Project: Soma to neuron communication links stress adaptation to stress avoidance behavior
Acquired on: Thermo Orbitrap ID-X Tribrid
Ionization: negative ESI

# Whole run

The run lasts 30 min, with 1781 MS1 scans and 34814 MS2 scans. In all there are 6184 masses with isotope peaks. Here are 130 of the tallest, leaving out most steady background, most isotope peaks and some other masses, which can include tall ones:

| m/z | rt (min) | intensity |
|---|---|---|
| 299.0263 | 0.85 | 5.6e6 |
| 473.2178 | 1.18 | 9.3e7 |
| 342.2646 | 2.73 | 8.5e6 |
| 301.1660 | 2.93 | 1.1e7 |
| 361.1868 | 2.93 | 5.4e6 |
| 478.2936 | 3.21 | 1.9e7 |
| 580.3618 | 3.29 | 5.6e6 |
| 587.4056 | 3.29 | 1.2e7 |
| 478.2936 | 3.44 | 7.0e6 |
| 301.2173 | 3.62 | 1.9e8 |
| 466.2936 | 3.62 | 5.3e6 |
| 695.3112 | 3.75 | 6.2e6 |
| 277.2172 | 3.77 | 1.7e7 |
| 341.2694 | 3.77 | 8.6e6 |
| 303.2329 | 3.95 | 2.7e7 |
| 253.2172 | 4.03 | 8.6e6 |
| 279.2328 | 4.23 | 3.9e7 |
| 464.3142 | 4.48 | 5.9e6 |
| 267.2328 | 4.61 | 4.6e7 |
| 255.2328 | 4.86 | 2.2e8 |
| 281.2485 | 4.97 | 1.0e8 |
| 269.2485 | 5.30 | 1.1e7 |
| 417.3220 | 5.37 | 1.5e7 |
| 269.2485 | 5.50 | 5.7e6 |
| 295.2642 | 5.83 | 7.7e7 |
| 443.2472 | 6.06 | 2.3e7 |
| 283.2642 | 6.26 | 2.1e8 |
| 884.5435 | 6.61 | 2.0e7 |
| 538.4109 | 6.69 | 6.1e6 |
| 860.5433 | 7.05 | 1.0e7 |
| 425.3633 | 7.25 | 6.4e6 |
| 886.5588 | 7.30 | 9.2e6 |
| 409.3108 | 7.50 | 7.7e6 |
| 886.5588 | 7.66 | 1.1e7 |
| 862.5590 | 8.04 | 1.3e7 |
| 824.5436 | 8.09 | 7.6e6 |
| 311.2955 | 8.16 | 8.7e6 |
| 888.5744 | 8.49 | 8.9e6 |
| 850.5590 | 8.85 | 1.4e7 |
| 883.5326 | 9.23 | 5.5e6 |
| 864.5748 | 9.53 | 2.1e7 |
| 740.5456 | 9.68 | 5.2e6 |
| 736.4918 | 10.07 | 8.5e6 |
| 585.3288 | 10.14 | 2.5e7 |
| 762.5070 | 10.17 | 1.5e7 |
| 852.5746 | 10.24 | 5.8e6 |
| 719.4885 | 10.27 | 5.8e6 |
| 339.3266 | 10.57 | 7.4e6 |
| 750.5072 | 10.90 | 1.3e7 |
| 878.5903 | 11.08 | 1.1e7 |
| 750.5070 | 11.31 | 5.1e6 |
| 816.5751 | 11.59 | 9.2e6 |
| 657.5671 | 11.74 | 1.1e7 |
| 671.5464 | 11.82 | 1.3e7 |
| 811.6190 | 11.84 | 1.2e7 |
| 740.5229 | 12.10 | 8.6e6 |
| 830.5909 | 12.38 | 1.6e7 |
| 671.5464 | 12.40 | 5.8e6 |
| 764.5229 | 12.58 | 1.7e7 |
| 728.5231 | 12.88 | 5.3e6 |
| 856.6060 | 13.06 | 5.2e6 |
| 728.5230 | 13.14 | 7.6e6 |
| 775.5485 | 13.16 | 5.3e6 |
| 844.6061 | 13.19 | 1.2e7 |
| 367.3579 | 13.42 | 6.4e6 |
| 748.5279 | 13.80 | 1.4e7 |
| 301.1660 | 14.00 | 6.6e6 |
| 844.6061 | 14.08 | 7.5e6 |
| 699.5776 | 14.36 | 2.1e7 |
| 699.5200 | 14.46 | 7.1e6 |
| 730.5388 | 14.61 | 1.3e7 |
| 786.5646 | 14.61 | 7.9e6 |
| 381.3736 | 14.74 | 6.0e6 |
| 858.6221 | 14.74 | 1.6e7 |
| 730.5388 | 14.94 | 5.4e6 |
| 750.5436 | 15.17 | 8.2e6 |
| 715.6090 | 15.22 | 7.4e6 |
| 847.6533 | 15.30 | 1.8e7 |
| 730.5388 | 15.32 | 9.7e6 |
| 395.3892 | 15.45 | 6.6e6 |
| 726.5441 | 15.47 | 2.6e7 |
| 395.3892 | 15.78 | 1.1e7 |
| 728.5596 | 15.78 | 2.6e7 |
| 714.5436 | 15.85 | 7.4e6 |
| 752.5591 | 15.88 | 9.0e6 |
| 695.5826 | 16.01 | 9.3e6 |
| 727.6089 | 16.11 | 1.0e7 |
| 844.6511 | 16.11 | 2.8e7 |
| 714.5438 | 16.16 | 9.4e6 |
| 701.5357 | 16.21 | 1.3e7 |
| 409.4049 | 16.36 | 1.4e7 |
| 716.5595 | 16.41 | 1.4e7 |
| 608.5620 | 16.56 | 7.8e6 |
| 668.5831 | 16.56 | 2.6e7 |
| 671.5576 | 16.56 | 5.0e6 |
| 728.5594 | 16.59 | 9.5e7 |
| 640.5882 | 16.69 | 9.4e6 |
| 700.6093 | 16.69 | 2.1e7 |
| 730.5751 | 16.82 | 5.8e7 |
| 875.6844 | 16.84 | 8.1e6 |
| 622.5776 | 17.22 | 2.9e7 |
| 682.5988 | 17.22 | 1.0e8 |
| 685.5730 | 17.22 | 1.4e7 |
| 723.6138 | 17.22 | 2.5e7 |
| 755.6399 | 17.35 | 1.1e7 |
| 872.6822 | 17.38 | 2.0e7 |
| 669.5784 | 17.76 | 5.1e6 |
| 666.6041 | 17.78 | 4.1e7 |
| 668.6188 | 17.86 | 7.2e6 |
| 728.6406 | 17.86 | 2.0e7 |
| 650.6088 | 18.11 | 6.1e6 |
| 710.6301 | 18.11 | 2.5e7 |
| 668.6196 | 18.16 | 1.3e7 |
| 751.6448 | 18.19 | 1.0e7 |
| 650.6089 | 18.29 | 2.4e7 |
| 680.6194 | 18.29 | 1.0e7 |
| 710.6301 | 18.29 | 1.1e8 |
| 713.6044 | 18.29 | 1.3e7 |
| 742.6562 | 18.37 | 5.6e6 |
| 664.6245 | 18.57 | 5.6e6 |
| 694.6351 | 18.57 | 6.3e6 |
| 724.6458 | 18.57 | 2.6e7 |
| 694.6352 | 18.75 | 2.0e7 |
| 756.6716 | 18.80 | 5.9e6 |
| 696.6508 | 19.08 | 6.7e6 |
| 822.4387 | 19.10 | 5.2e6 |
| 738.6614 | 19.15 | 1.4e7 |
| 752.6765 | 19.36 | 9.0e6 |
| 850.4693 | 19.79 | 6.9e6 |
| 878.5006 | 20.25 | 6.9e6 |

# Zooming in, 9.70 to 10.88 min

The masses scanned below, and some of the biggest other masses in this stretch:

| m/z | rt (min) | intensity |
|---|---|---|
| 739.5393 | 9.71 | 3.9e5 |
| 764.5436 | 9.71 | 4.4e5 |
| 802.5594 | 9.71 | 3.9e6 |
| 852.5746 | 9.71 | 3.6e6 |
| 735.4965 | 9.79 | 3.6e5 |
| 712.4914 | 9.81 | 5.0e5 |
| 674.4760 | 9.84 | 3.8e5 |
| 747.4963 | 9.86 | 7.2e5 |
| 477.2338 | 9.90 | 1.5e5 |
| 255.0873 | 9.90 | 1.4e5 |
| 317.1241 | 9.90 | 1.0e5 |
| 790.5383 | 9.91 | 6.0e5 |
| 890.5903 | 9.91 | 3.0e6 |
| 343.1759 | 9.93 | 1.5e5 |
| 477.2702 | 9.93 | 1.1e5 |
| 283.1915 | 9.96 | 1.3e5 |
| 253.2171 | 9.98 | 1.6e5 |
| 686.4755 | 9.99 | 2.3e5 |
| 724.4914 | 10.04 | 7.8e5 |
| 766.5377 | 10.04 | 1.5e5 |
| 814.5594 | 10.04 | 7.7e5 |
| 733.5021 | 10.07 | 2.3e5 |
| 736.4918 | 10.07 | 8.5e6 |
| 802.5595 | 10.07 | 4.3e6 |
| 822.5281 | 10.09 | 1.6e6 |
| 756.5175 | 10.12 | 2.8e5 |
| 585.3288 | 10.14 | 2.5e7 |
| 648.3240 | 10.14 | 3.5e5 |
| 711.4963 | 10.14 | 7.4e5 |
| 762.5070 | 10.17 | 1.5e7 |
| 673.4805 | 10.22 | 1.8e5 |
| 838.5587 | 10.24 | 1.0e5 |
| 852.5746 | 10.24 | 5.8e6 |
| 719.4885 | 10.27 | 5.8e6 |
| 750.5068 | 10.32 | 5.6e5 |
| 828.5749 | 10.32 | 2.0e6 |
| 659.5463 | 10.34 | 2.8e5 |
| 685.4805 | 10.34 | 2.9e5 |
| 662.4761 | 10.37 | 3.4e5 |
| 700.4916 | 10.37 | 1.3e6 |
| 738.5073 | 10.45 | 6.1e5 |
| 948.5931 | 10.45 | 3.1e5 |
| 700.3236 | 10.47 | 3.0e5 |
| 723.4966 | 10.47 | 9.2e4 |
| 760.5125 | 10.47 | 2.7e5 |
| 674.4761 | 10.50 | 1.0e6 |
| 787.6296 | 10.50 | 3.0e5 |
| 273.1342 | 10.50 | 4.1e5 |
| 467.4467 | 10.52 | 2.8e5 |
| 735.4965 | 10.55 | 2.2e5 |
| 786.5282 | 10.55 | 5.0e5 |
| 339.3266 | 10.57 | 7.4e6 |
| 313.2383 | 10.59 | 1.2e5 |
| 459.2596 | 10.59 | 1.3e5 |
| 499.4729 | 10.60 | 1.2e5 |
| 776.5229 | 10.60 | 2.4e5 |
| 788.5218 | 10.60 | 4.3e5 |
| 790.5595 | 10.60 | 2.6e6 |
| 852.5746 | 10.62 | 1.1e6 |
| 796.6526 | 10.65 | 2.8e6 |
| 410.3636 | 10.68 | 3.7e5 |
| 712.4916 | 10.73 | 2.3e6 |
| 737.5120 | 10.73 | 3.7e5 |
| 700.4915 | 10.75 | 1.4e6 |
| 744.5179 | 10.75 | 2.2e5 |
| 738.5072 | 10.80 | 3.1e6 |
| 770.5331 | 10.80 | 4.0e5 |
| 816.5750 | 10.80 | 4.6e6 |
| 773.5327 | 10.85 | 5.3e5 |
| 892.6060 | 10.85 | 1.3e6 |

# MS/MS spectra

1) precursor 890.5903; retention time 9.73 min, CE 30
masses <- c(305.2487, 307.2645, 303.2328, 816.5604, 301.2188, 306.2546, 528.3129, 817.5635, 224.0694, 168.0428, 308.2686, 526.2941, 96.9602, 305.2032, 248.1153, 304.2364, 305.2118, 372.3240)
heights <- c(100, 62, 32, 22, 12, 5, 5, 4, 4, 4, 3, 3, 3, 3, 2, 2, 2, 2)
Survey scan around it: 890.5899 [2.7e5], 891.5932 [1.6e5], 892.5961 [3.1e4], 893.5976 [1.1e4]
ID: Likely formula C48H82NO8P ([M+CH3COO]-, ion C50H85NO10P-). (p = 0.98). Likely class: Glycerophospholipids.
Peaks: 303.2328 C20H31O2-; 305.2487 C20H33O2-; 307.2645 C20H35O2-

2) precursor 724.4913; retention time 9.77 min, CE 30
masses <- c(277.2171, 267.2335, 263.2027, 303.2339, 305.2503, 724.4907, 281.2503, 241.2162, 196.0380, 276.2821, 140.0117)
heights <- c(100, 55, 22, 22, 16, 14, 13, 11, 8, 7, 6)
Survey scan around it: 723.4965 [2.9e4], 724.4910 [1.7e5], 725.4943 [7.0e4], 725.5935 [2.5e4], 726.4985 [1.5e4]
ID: Level 3: PE 17:1_18:3 | C40H72NO8P | [M-H]-.
Peaks: 140.0117 C2H7NO4P-; 196.0380 C5H11NO5P-; 267.2335 C17H31O2-; 277.2171 C18H29O2-; 303.2339 C20H31O2-; 724.4907 C40H71NO8P- (precursor)

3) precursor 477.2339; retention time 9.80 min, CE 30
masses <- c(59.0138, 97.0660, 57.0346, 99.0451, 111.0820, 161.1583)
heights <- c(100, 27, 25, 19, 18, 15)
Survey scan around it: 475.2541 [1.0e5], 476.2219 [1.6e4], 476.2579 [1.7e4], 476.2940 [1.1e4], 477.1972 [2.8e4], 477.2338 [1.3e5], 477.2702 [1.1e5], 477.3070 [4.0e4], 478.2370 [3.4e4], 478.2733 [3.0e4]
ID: Tentative composition C22H37O11-. (p = 0.57) The spectrum may be mixed.
Peaks: 57.0346 C3H5O-; 59.0138 C2H3O2-; 97.0660 C6H9O-; 99.0451 C5H7O2-; 111.0820 C7H11O-

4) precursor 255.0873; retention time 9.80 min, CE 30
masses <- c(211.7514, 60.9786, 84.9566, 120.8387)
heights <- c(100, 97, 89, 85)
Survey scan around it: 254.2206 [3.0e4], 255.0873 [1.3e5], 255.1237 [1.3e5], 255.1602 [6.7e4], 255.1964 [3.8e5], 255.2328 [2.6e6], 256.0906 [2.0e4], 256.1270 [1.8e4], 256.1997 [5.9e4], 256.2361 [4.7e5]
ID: Tentative composition C12H15O6-. A better scan would help confirm this. The spectrum may be mixed.

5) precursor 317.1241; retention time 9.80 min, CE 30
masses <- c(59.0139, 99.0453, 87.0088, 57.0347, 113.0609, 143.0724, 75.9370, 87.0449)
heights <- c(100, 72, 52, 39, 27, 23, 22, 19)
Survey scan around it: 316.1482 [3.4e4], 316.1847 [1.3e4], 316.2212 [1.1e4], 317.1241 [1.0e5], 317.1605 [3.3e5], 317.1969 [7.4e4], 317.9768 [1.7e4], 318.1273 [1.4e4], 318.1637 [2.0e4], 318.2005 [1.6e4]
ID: Tentative composition C14H21O8-. (p = 0.57) The spectrum may be mixed.
Peaks: 57.0347 C3H5O-; 59.0139 C2H3O2-; 87.0088 C3H3O3-; 87.0449 C4H7O2-; 99.0453 C5H7O2-; 113.0609 C6H9O2-

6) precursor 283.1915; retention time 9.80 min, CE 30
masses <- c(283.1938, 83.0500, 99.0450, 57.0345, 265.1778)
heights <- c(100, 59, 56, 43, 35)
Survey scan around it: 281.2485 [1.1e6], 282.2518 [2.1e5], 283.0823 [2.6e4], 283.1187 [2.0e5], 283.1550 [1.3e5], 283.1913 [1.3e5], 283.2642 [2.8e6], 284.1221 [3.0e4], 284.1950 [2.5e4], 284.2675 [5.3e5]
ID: Likely formula C16H28O4 ([M-H]-, ion C16H27O4-). (p = 0.71) The spectrum may be mixed.
Ranked candidates for C16H28O4 [M-H]-: 18% 12-(3-acetyloxiran-2-yl)dodecanoic acid, CC(=O)C1OC1CCCCCCCCCCCC(=O)O; 82% not listed
Peaks: 57.0345 C3H5O-; 83.0500 C5H7O-; 99.0450 C5H7O2-; 283.1938 C16H27O4- (precursor)

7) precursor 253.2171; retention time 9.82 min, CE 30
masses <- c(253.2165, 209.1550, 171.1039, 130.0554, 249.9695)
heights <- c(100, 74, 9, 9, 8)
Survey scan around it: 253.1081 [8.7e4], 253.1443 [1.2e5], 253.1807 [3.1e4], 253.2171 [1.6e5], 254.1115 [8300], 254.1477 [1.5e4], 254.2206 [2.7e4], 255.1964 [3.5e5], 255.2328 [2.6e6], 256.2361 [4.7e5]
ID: Likely formula C16H30O2 ([M-H]-, ion C16H29O2-). (p = 0.75) The spectrum may be mixed.
Peaks: 209.1550 C13H21O2-; 253.2165 C16H29O2- (precursor)

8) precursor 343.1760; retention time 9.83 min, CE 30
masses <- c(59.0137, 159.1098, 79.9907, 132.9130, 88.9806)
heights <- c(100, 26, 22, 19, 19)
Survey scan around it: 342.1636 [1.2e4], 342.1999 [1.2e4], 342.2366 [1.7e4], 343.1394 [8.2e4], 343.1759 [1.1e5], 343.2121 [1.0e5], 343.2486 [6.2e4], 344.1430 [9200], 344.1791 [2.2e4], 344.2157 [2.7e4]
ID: Tentative composition C17H27O7-. (p = 0.89) The spectrum may be mixed.
Peaks: 59.0137 C2H3O2-; 79.9907 C4O2-•

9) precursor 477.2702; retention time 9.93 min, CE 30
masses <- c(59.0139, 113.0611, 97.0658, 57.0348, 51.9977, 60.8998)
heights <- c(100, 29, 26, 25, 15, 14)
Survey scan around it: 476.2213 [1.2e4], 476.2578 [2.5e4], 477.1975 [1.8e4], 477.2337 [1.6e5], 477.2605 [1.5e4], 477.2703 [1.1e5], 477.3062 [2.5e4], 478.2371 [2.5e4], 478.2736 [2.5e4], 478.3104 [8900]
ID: Ion formula C23H41O10-; adduct and structure open. This ion alone may not settle the call. (p = 0.94).
Peaks: 57.0348 C3H5O-; 59.0139 C2H3O2-; 97.0658 C6H9O-; 113.0611 C6H9O2-

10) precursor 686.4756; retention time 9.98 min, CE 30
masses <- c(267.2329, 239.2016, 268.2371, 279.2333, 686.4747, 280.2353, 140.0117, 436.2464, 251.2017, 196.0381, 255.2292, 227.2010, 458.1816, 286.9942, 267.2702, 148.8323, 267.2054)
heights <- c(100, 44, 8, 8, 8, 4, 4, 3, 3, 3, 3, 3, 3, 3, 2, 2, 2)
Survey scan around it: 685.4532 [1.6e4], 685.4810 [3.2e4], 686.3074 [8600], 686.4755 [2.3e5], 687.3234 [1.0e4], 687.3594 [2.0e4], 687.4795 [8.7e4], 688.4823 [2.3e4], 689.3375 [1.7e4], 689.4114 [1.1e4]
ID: PE 15:1_17:1, C37H70NO8P, [M-H]-; phosphatidylethanolamine by its class-specific fragments.
Peaks: 239.2016 C15H27O2-; 267.2329 C17H31O2-; 279.2333 C18H31O2-; 686.4747 C37H69NO8P- (precursor)

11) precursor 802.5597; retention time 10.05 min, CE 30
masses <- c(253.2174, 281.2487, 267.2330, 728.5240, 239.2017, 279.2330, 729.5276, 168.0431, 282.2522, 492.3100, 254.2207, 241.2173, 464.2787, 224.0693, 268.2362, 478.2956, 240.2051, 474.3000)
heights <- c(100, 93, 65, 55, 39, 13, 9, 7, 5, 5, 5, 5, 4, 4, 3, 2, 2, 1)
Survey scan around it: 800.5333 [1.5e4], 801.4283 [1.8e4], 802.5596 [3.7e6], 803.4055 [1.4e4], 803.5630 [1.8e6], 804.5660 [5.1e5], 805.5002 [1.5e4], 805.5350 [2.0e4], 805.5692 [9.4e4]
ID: Level 3: PC 33:2 | C41H78NO8P | [M+CH3COO]-.
Peaks: 168.0431 C4H11NO4P-; 224.0693 C7H15NO5P-; 239.2017 C15H27O2-; 241.2173 C15H29O2-; 253.2174 C16H29O2-; 267.2330 C17H31O2-; 279.2330 C18H31O2-; 281.2487 C18H33O2-; 464.2787 C22H43NO7P-; 492.3100 C24H47NO7P-; 728.5240 C40H75NO8P-

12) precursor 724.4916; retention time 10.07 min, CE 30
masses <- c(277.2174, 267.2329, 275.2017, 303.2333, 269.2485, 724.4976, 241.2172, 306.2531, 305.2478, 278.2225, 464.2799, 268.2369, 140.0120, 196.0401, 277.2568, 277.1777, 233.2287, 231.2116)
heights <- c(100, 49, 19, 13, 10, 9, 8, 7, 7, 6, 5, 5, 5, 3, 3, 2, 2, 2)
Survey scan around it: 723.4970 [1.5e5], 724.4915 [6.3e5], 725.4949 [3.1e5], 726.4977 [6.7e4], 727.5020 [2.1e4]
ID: [M-H]- of PE 17:1_18:3, C40H72NO8P (rule-based lipid annotation).
Peaks: 140.0120 C2H7NO4P-; 241.2172 C15H29O2-; 267.2329 C17H31O2-; 269.2485 C17H33O2-; 275.2017 C18H27O2-; 277.2174 C18H29O2-; 303.2333 C20H31O2-; 305.2478 C20H33O2-; 724.4976 C40H71NO8P- (precursor)

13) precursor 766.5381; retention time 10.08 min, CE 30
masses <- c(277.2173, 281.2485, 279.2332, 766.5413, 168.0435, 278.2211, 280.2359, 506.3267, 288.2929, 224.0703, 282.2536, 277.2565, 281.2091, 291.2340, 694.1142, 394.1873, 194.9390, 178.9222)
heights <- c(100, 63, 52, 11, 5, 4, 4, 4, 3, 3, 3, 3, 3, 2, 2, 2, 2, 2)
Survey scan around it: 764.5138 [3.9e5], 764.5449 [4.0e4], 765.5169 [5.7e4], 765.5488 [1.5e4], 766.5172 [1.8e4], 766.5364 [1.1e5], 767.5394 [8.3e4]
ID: Likely formula C43H78NO8P ([M-H]-, ion C43H77NO8P-). (p = 0.95). Likely class: Glycerophospholipids.
Peaks: 168.0435 C4H11NO4P-; 277.2173 C18H29O2-; 279.2332 C18H31O2-; 281.2485 C18H33O2-; 766.5413 C43H77NO8P- (precursor)

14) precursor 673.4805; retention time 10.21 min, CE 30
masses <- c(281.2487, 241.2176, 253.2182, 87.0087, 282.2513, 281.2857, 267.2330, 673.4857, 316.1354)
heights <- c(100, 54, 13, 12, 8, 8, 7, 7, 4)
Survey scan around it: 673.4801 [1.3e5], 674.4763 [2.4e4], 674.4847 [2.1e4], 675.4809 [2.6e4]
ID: Likely formula C37H71O8P ([M-H]-, ion C37H70O8P-). (p = 0.97). Likely class: Glycerophospholipids.
Ranked candidates for C37H71O8P [M-H]-: 49% CCCCCCCCC=CCCCCCCCC(=O)OC(COC(=O)CCCCCCCCCCCCCC)COP(=O)(O)OC; 51% not listed
Peaks: 87.0087 C3H3O3-; 241.2176 C15H29O2-; 253.2182 C16H29O2-; 267.2330 C17H31O2-; 281.2487 C18H33O2-; 281.2857 C19H37O-; 673.4857 C37H70O8P- (precursor)

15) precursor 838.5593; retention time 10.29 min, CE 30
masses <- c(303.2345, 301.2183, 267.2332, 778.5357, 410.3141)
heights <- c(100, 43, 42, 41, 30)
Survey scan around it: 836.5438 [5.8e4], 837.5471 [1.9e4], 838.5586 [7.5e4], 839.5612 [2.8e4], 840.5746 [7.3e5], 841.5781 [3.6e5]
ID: Lipid: PC 17:1_20:4 (C45H80NO8P, [M+HCOO]-).
Peaks: 267.2332 C17H31O2-; 301.2183 C20H29O2-

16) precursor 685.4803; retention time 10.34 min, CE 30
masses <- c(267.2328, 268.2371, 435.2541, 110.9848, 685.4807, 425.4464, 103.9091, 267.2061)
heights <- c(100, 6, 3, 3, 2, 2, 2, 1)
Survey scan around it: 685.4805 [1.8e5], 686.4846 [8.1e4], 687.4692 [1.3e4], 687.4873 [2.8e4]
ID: Ion formula C38H70O8P-; adduct and structure open. (p = 0.94).
Ranked candidates for C38H71O8P [M-H]-: 15% CCCCCCC=CCCCCCCCC(=O)OCC(COP(=O)(O)OCC)OC(=O)CCCCCCCC=CCCCCCCC; 11% CCCCCCCC=CCCCCCCCC(=O)OCC(COP(=O)(O)OC)OC(=O)CCCCCCCC=CCCCCCCC; 74% not listed
Peaks: 267.2328 C17H31O2-; 685.4807 C38H70O8P- (precursor)

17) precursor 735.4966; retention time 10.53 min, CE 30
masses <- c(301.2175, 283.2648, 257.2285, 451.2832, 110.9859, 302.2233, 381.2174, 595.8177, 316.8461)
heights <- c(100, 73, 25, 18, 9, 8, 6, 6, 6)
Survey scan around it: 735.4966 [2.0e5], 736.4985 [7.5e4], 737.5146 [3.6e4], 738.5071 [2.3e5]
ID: Likely formula C42H73O8P ([M-H]-, ion C42H72O8P-). (p = 0.99). Likely class: Glycerophospholipids.
Ranked candidates for C42H73O8P [M-H]-: 26% CCC=CCC=CCC=CCC=CCC=CCCCC(=O)OC(COC(=O)CCCCCCCCCCCCCCCCC)COP(=O)(O)OC; 74% not listed
Peaks: 110.9859 CH4O4P-; 283.2648 C18H35O2-; 301.2175 C20H29O2-; 451.2832 C22H44O7P-

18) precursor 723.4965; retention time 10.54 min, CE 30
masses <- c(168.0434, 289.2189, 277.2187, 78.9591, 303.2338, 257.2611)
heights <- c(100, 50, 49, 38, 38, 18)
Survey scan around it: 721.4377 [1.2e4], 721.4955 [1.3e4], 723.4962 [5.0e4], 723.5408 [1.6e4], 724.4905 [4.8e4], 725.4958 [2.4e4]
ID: A weak lead: PA 38:4, C41H73O8P, [M-H]-. (p = 0.55).
Peaks: 78.9591 O3P-; 168.0434 C8H8O4-•; 303.2338 C20H31O2-

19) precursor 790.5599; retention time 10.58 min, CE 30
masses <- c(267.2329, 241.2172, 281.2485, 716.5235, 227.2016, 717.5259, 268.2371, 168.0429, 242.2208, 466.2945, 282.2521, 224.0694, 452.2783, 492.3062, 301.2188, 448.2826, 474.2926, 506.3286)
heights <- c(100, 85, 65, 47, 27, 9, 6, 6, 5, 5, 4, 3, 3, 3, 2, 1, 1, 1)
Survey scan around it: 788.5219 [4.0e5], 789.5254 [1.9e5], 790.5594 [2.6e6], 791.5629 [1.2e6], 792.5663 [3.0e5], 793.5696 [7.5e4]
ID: [M+CH3COO]- of PC 15:0_17:1, C40H78NO8P (rule-based lipid annotation).
Peaks: 168.0429 C4H11NO4P-; 227.2016 C14H27O2-; 241.2172 C15H29O2-; 267.2329 C17H31O2-; 281.2485 C18H33O2-; 466.2945 C22H45NO7P-; 716.5235 C39H75NO8P-

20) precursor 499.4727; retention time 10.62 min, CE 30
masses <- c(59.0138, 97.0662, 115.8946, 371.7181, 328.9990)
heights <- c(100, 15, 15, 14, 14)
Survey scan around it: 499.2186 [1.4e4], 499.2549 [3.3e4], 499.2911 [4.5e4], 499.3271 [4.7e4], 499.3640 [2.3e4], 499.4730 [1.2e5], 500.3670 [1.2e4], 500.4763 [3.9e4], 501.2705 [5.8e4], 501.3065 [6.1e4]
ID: Ion formula C31H63O4-; adduct and structure open. (p = 0.97).
Peaks: 59.0138 C2H3O2-; 97.0662 C6H9O-

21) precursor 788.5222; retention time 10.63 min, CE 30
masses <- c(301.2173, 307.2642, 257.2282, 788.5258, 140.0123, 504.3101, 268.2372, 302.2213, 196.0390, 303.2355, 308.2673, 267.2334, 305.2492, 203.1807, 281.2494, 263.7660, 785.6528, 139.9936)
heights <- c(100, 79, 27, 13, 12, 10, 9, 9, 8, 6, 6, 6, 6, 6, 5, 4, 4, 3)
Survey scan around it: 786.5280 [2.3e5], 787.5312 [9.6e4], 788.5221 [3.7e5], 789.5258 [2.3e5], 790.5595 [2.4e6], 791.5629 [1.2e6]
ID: PE 20:2_20:5, C45H76NO8P, [M-H]-; phosphatidylethanolamine by its class-specific fragments.
Peaks: 140.0123 C2H7NO4P-; 203.1807 C15H23-; 257.2282 C19H29-; 267.2334 C17H31O2-; 281.2494 C18H33O2-; 301.2173 C20H29O2-; 305.2492 C20H33O2-; 307.2642 C20H35O2-; 504.3101 C25H47NO7P-; 788.5258 C45H75NO8P- (precursor)

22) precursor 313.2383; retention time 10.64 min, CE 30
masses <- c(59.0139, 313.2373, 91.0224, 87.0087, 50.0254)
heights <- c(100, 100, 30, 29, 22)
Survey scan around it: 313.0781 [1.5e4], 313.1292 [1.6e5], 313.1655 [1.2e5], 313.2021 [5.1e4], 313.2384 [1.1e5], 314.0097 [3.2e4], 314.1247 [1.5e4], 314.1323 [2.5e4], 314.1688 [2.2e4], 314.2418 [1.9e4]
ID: Tentative composition C18H33O4-. (p = 0.57) The spectrum may be mixed.
Peaks: 59.0139 C2H3O2-; 87.0087 C3H3O3-; 313.2373 C18H33O4- (precursor)

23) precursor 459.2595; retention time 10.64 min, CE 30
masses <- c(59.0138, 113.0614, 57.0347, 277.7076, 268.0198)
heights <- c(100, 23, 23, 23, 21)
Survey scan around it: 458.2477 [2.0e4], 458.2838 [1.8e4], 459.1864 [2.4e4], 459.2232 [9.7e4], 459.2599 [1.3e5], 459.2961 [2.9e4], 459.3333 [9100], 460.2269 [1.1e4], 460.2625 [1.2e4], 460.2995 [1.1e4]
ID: Tentative composition C23H39O9-. (p = 0.72) The spectrum may be mixed.
Peaks: 57.0347 C3H5O-; 59.0138 C2H3O2-; 113.0614 C6H9O2-

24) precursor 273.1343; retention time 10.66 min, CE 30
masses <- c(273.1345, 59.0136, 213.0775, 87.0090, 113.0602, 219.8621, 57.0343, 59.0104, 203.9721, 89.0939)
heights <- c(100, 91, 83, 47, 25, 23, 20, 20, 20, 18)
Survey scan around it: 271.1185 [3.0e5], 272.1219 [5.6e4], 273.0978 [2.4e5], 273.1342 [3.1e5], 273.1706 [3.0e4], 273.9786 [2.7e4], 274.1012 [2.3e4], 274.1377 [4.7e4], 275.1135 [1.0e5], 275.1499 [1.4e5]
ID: Tentative composition C13H21O6-. (p = 0.59).
Peaks: 57.0343 C3H5O-; 59.0136 C2H3O2-; 87.0090 C3H3O3-; 113.0602 C6H9O2-; 213.0775 C10H13O5-; 273.1345 C13H21O6- (precursor)

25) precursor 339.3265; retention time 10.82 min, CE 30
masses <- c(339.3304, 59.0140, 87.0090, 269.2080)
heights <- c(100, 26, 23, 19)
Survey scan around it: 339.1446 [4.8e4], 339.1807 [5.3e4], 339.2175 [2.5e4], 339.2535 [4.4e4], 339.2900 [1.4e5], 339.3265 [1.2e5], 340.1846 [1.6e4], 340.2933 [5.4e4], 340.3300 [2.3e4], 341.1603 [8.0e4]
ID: Tentative composition C22H43O2-. The spectrum may be mixed.

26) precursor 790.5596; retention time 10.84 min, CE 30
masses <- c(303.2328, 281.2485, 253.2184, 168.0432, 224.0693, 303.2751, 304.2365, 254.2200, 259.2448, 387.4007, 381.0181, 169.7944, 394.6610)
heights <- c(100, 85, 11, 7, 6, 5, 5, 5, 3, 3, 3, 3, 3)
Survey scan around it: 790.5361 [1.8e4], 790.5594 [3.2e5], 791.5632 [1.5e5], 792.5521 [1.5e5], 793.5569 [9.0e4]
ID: A weak lead: PC 33:1, C41H80NO8P, [M+HCOO]-. (p = 0.63).
Peaks: 168.0432 C4H11NO4P-; 224.0693 C7H15NO5P-; 281.2485 C18H33O2-; 303.2328 C20H31O2-

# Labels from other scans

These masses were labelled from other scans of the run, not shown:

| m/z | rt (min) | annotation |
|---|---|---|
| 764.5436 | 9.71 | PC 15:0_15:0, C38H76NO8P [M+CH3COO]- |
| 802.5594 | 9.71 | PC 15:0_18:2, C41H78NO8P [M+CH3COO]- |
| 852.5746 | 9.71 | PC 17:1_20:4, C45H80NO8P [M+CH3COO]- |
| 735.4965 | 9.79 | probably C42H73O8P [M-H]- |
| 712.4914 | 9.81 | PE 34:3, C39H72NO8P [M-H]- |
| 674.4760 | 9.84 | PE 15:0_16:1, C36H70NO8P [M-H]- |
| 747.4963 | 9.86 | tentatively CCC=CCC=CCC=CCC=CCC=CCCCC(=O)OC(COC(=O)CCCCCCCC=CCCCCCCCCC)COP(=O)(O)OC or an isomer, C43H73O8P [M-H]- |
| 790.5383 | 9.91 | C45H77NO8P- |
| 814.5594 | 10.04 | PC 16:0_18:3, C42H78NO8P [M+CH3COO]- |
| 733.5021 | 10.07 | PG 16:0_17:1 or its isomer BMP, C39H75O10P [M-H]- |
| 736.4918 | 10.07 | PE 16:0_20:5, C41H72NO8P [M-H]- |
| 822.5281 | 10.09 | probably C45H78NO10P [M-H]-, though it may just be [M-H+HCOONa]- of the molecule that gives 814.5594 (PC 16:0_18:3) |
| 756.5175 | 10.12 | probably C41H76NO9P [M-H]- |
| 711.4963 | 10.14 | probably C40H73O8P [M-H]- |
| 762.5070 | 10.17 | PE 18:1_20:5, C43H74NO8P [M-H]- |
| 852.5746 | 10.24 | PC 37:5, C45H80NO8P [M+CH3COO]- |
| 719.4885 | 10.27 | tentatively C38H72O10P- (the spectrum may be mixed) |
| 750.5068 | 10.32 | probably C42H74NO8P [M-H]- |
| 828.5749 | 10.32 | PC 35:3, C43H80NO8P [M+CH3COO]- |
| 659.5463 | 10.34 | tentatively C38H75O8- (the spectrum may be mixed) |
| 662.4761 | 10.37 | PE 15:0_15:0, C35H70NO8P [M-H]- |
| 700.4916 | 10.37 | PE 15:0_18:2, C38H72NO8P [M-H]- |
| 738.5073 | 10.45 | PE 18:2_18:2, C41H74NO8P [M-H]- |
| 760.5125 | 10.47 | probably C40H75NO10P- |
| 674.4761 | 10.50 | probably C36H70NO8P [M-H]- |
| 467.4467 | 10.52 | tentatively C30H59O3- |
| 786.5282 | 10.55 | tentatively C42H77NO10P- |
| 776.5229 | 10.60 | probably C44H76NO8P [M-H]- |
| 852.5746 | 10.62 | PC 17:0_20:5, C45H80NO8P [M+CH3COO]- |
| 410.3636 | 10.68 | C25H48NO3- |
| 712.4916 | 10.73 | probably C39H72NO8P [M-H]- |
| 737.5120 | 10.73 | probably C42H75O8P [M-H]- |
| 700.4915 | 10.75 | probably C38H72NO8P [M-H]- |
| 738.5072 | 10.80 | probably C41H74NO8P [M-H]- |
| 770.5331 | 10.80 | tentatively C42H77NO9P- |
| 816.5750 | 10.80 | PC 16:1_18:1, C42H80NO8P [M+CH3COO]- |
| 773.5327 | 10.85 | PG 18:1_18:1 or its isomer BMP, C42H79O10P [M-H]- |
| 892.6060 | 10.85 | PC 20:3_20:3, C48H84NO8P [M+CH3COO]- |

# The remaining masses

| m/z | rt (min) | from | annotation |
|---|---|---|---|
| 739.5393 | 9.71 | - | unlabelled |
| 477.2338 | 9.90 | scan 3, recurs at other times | tentatively C22H37O11- (the spectrum may be mixed) (perhaps background, or a peak's tail) |
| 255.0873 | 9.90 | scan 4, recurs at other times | tentatively C12H15O6- (the spectrum may be mixed) (perhaps background, or a peak's tail) |
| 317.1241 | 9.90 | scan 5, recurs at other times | tentatively C14H21O8- (the spectrum may be mixed) (perhaps background, or a peak's tail) |
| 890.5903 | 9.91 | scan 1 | probably C48H82NO8P [M+CH3COO]- |
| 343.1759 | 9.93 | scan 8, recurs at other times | tentatively C17H27O7- (the spectrum may be mixed) (perhaps background, or a peak's tail) |
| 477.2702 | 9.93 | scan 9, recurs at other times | probably C23H41O10- (perhaps background, or a peak's tail) |
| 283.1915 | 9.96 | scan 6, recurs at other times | probably C16H28O4 [M-H]- (the spectrum may be mixed) (perhaps background, or a peak's tail) |
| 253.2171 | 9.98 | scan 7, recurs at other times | probably C16H30O2 [M-H]- (the spectrum may be mixed) (perhaps background, or a peak's tail) |
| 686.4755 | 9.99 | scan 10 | PE 15:1_17:1, C37H70NO8P [M-H]- |
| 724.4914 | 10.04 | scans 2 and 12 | PE 17:1_18:3, C40H72NO8P [M-H]- |
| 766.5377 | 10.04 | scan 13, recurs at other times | probably C43H78NO8P [M-H]- (perhaps background, or a peak's tail) |
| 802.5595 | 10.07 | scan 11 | PC 33:2, C41H78NO8P [M+CH3COO]- |
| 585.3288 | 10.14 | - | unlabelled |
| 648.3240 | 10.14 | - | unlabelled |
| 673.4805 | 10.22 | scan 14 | probably C37H71O8P [M-H]- |
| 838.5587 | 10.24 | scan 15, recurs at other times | PC 17:1_20:4, C45H80NO8P [M+HCOO]- (perhaps background, or a peak's tail) |
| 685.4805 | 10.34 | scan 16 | C38H70O8P- |
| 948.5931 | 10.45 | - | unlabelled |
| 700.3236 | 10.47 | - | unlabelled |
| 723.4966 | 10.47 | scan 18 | tentatively PA 38:4, C41H73O8P [M-H]- |
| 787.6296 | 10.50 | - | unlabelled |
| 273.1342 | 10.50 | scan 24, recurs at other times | tentatively C13H21O6- (perhaps background, or a peak's tail) |
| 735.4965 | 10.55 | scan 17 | probably C42H73O8P [M-H]- |
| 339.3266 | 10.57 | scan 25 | tentatively C22H43O2- (the spectrum may be mixed) |
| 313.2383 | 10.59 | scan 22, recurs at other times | tentatively C18H33O4- (the spectrum may be mixed) (perhaps background, or a peak's tail) |
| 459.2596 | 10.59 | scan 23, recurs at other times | tentatively C23H39O9- (the spectrum may be mixed) (perhaps background, or a peak's tail) |
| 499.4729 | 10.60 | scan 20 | C31H63O4- |
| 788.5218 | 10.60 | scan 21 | PE 20:2_20:5, C45H76NO8P [M-H]- |
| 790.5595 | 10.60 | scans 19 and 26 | PC 15:0_17:1, C40H78NO8P [M+CH3COO]- |
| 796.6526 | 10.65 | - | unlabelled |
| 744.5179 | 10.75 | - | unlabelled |